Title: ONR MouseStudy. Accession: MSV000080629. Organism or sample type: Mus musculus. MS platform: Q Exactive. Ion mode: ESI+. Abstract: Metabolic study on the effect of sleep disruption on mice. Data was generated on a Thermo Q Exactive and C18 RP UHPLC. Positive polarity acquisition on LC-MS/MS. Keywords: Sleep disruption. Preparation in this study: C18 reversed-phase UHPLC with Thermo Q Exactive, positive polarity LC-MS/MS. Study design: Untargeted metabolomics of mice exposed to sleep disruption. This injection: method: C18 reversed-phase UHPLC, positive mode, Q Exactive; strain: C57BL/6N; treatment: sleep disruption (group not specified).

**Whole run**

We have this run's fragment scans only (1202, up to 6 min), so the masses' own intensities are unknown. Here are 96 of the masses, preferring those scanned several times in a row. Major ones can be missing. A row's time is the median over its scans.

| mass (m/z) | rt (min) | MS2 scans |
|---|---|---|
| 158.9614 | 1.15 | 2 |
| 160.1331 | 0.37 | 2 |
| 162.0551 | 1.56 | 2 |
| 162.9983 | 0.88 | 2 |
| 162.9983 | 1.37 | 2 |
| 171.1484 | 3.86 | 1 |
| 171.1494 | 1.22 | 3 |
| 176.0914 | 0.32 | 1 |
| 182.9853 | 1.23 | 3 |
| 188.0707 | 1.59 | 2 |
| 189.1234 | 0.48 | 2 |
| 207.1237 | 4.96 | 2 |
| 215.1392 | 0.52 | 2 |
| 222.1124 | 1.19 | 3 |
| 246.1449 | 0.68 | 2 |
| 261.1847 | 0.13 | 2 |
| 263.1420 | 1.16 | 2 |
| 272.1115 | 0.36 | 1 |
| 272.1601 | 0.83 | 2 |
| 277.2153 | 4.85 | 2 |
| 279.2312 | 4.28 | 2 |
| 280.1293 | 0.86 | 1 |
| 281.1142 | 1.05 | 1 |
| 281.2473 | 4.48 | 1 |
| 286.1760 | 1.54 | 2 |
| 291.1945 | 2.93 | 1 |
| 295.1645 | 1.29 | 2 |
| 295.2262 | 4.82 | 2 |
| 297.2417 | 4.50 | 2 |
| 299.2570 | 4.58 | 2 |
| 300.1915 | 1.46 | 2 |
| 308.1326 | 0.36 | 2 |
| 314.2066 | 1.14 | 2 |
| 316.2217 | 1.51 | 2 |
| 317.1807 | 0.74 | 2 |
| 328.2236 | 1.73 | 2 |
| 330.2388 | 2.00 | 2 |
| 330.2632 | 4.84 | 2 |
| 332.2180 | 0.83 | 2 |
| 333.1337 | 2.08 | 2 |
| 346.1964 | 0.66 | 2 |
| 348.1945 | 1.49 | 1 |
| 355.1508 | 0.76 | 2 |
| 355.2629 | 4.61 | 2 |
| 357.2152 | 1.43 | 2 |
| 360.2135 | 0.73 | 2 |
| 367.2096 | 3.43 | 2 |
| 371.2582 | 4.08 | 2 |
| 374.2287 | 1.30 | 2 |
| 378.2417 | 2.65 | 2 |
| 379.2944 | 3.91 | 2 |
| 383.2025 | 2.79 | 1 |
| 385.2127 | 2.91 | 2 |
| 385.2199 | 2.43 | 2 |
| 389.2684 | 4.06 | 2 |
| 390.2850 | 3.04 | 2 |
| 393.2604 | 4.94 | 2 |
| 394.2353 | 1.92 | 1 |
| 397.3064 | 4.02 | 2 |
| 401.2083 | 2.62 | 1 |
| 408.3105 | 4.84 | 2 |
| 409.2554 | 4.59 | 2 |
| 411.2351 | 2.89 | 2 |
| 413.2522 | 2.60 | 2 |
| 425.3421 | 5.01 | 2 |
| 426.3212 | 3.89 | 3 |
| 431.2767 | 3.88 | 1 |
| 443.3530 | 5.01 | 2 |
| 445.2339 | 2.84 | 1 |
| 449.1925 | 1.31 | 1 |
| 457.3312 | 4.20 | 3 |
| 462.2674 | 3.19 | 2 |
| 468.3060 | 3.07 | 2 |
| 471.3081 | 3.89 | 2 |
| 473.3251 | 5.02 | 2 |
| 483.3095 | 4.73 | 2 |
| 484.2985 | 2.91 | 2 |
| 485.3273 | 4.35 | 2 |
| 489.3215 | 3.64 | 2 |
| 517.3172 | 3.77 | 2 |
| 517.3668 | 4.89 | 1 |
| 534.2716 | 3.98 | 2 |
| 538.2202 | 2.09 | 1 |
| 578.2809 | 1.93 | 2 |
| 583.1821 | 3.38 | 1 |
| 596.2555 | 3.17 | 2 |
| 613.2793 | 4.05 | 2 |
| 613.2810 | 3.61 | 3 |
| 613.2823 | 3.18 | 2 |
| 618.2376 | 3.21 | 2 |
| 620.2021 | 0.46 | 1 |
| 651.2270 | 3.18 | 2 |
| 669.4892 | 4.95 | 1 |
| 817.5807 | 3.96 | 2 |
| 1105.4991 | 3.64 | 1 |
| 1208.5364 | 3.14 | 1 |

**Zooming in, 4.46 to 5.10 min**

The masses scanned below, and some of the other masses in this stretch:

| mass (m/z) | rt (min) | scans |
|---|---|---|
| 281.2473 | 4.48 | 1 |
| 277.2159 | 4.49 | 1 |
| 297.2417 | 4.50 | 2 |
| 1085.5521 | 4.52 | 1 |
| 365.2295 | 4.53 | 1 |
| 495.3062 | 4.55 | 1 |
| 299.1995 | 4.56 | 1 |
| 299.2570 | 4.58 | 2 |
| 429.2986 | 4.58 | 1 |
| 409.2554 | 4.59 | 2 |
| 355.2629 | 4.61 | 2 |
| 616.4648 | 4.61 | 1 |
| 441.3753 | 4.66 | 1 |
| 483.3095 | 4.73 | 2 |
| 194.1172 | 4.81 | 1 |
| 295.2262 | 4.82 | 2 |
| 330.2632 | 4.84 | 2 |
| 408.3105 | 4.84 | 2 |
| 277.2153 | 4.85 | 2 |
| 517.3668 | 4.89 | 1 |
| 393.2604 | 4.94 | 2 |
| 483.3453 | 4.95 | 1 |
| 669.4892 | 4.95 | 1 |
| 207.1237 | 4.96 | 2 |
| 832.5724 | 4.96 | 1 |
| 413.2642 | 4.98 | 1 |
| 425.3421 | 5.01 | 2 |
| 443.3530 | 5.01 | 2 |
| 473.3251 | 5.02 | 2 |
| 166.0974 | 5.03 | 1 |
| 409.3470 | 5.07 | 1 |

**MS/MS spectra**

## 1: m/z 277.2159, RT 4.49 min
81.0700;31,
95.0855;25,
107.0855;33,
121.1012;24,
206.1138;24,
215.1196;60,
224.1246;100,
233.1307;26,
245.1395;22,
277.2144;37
The ion is C18H29O2+. Possibly formed in the source.

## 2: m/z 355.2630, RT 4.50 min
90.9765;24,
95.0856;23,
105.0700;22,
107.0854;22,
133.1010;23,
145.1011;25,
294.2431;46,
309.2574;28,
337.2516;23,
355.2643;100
Ion formula probably C24H35O2+. Possibly formed in the source. (p = 0.82).
Fragment ions:
95.0856 = C7H11+
105.0700 = C8H9+
107.0854 = C8H11+
133.1010 = C10H13+
145.1011 = C11H13+
309.2574 = C23H33+ (CH2O2 lost)
337.2516 = C24H33O+ (H2O lost)
355.2643 = precursor

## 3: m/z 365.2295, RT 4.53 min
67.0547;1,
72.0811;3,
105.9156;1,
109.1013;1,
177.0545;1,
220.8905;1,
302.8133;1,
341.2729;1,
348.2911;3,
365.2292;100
Low-mass fragments fit 109.1013 C8H13+, 72.0811 C4H10N+, 67.0547 C5H7+. No formula scored well. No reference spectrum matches.

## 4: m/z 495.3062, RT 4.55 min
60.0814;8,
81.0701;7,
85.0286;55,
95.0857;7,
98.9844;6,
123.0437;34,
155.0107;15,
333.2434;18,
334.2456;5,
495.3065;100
C29H44NaO5+; most likely C29H44O5 as [M+Na]+. No structure assigned. This ion alone may not settle the call. (p = 0.74).
Fragment ions:
81.0701 = C6H9+
85.0286 = C4H5O2+
95.0857 = C7H11+
123.0437 = C7H7O2+
333.2434 = C21H33O3+ (C8H11NaO2 lost)
495.3065 = precursor

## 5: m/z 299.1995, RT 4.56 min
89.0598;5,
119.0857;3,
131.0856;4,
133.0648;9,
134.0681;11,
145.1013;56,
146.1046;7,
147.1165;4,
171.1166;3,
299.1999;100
The ion is C20H27O2+. (p = 1.00).
Fragment ions:
119.0857 = C9H11+ (C11H16O2 lost)
131.0856 = C10H11+ (C10H16O2 lost)
133.0648 = C9H9O+ (C11H18O lost)
145.1013 = C11H13+ (C9H14O2 lost)
147.1165 = C11H15+ (C9H12O2 lost)
171.1166 = C13H15+ (C7H12O2 lost)
299.1999 = precursor

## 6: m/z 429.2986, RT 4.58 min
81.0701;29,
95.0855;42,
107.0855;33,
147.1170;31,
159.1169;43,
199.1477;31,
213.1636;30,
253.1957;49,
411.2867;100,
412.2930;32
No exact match. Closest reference: diosgenin, CC1CCC2(OC1)OC1CC3C4CC=C5CC(O)CCC5(C)C4CCC3(C)C1C2C ([M+H-H2O]+ 397.3101), shifted by +31.9898 (+O2). Ion formula C27H41O4+. Treat the relationship as a lead only.
Fragment ions:
81.0701 = C6H9+
95.0855 = C7H11+
107.0855 = C8H11+
147.1170 = C11H15+
159.1169 = C12H15+
199.1477 = C15H19+
213.1636 = C16H21+
253.1957 = C19H25+ (C8H16O4 lost)
411.2867 = C27H39O3+ (H2O lost)

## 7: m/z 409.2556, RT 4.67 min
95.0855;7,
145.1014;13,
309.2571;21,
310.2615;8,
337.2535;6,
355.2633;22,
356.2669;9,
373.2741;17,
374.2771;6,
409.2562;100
The ion is C21H38NaO6+. This ion alone may not settle the call.

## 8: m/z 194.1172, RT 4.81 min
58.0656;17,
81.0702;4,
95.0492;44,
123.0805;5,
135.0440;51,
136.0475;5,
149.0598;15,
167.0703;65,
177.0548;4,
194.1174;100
C11H16NO2+; most likely C11H15NO2 as [M+H]+. No structure assigned. (p = 0.73).
Fragment ions:
58.0656 = C3H8N+ (C8H8O2 lost)
81.0702 = C6H9+ (C5H7NO2 lost)
95.0492 = C6H7O+ (C5H9NO lost)
123.0805 = C8H11O+ (C3H5NO lost)
135.0440 = C8H7O2+ (C3H9N lost)
149.0598 = C9H9O2+ (C2H7N lost)
194.1174 = precursor

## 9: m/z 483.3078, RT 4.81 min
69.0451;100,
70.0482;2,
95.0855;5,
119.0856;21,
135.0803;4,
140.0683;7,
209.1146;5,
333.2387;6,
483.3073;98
The ion is C28H44NaO5+. This scan alone may not settle the call.

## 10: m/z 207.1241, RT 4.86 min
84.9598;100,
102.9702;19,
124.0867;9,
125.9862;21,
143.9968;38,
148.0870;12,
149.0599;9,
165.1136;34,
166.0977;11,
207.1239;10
The ion is C10H15N4O+. This scan alone may not settle the call. Some main peaks are unassigned, so the spectrum may be mixed.

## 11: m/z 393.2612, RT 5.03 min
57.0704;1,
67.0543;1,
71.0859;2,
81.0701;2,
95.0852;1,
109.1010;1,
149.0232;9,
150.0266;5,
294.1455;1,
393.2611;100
The ion is C21H38NaO5+. This scan alone may not settle the call.

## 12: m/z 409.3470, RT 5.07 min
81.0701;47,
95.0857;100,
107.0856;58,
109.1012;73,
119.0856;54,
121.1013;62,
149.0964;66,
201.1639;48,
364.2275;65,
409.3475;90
The ion is C29H45O+. This ion alone may not settle the call. (p = 0.95).
Fragment ions:
81.0701 = C6H9+
95.0857 = C7H11+
107.0856 = C8H11+
109.1012 = C8H13+
119.0856 = C9H11+
121.1013 = C9H13+
149.0964 = C10H13O+
201.1639 = C15H21+
409.3475 = precursor

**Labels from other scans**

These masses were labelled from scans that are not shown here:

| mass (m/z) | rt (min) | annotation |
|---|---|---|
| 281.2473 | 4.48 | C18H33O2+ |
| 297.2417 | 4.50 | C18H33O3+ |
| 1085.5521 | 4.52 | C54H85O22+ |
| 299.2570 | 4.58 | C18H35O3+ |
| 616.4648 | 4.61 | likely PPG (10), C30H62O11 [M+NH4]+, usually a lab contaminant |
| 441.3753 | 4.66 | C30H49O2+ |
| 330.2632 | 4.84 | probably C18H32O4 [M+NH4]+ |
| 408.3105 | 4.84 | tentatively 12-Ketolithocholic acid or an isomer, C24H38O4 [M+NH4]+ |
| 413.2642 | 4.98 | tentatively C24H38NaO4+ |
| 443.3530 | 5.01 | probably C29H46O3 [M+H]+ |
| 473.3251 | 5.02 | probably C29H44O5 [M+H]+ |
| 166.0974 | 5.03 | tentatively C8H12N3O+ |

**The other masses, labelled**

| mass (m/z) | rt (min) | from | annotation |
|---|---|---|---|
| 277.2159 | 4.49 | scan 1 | probably C18H29O2+ |
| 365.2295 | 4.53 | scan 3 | unknown |
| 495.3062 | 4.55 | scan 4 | probably C29H44O5 [M+Na]+ |
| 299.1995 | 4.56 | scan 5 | C20H27O2+ |
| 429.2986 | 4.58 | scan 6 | C27H41O4+ |
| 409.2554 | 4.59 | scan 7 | probably C21H38NaO6+ |
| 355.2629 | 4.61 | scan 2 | tentatively C24H35O2+ |
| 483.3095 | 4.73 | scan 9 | probably C28H44NaO5+ |
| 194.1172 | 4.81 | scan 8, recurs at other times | probably C11H15NO2 [M+H]+ (perhaps background, or a peak's tail) |
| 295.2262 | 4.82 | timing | probably [M+H-H2O]+ of the molecule that gives 330.2632 (C18H32O4) |
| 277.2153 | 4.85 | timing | probably [M+H-2H2O]+ of the molecule that gives 330.2632 (C18H32O4) |
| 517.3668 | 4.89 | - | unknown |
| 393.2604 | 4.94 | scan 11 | probably C21H38NaO5+ |
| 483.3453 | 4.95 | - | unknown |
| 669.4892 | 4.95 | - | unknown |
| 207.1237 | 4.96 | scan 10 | probably C10H15N4O+ (the spectrum may be mixed) |
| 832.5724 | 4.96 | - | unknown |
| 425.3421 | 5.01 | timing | probably [M+H-H2O]+ of the molecule that gives 443.3530 (C29H46O3) |
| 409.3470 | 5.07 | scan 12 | probably C29H45O+ |

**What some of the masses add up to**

- At 4.84 min, 3 masses probably come from one molecule, C18H32O4: 330.2632 [M+NH4]+, 295.2262 [M+H-H2O]+ and 277.2153 [M+H-2H2O]+.
- At 5.01 min, 2 masses probably come from one molecule, C29H46O3: 443.3530 [M+H]+ and 425.3421 [M+H-H2O]+.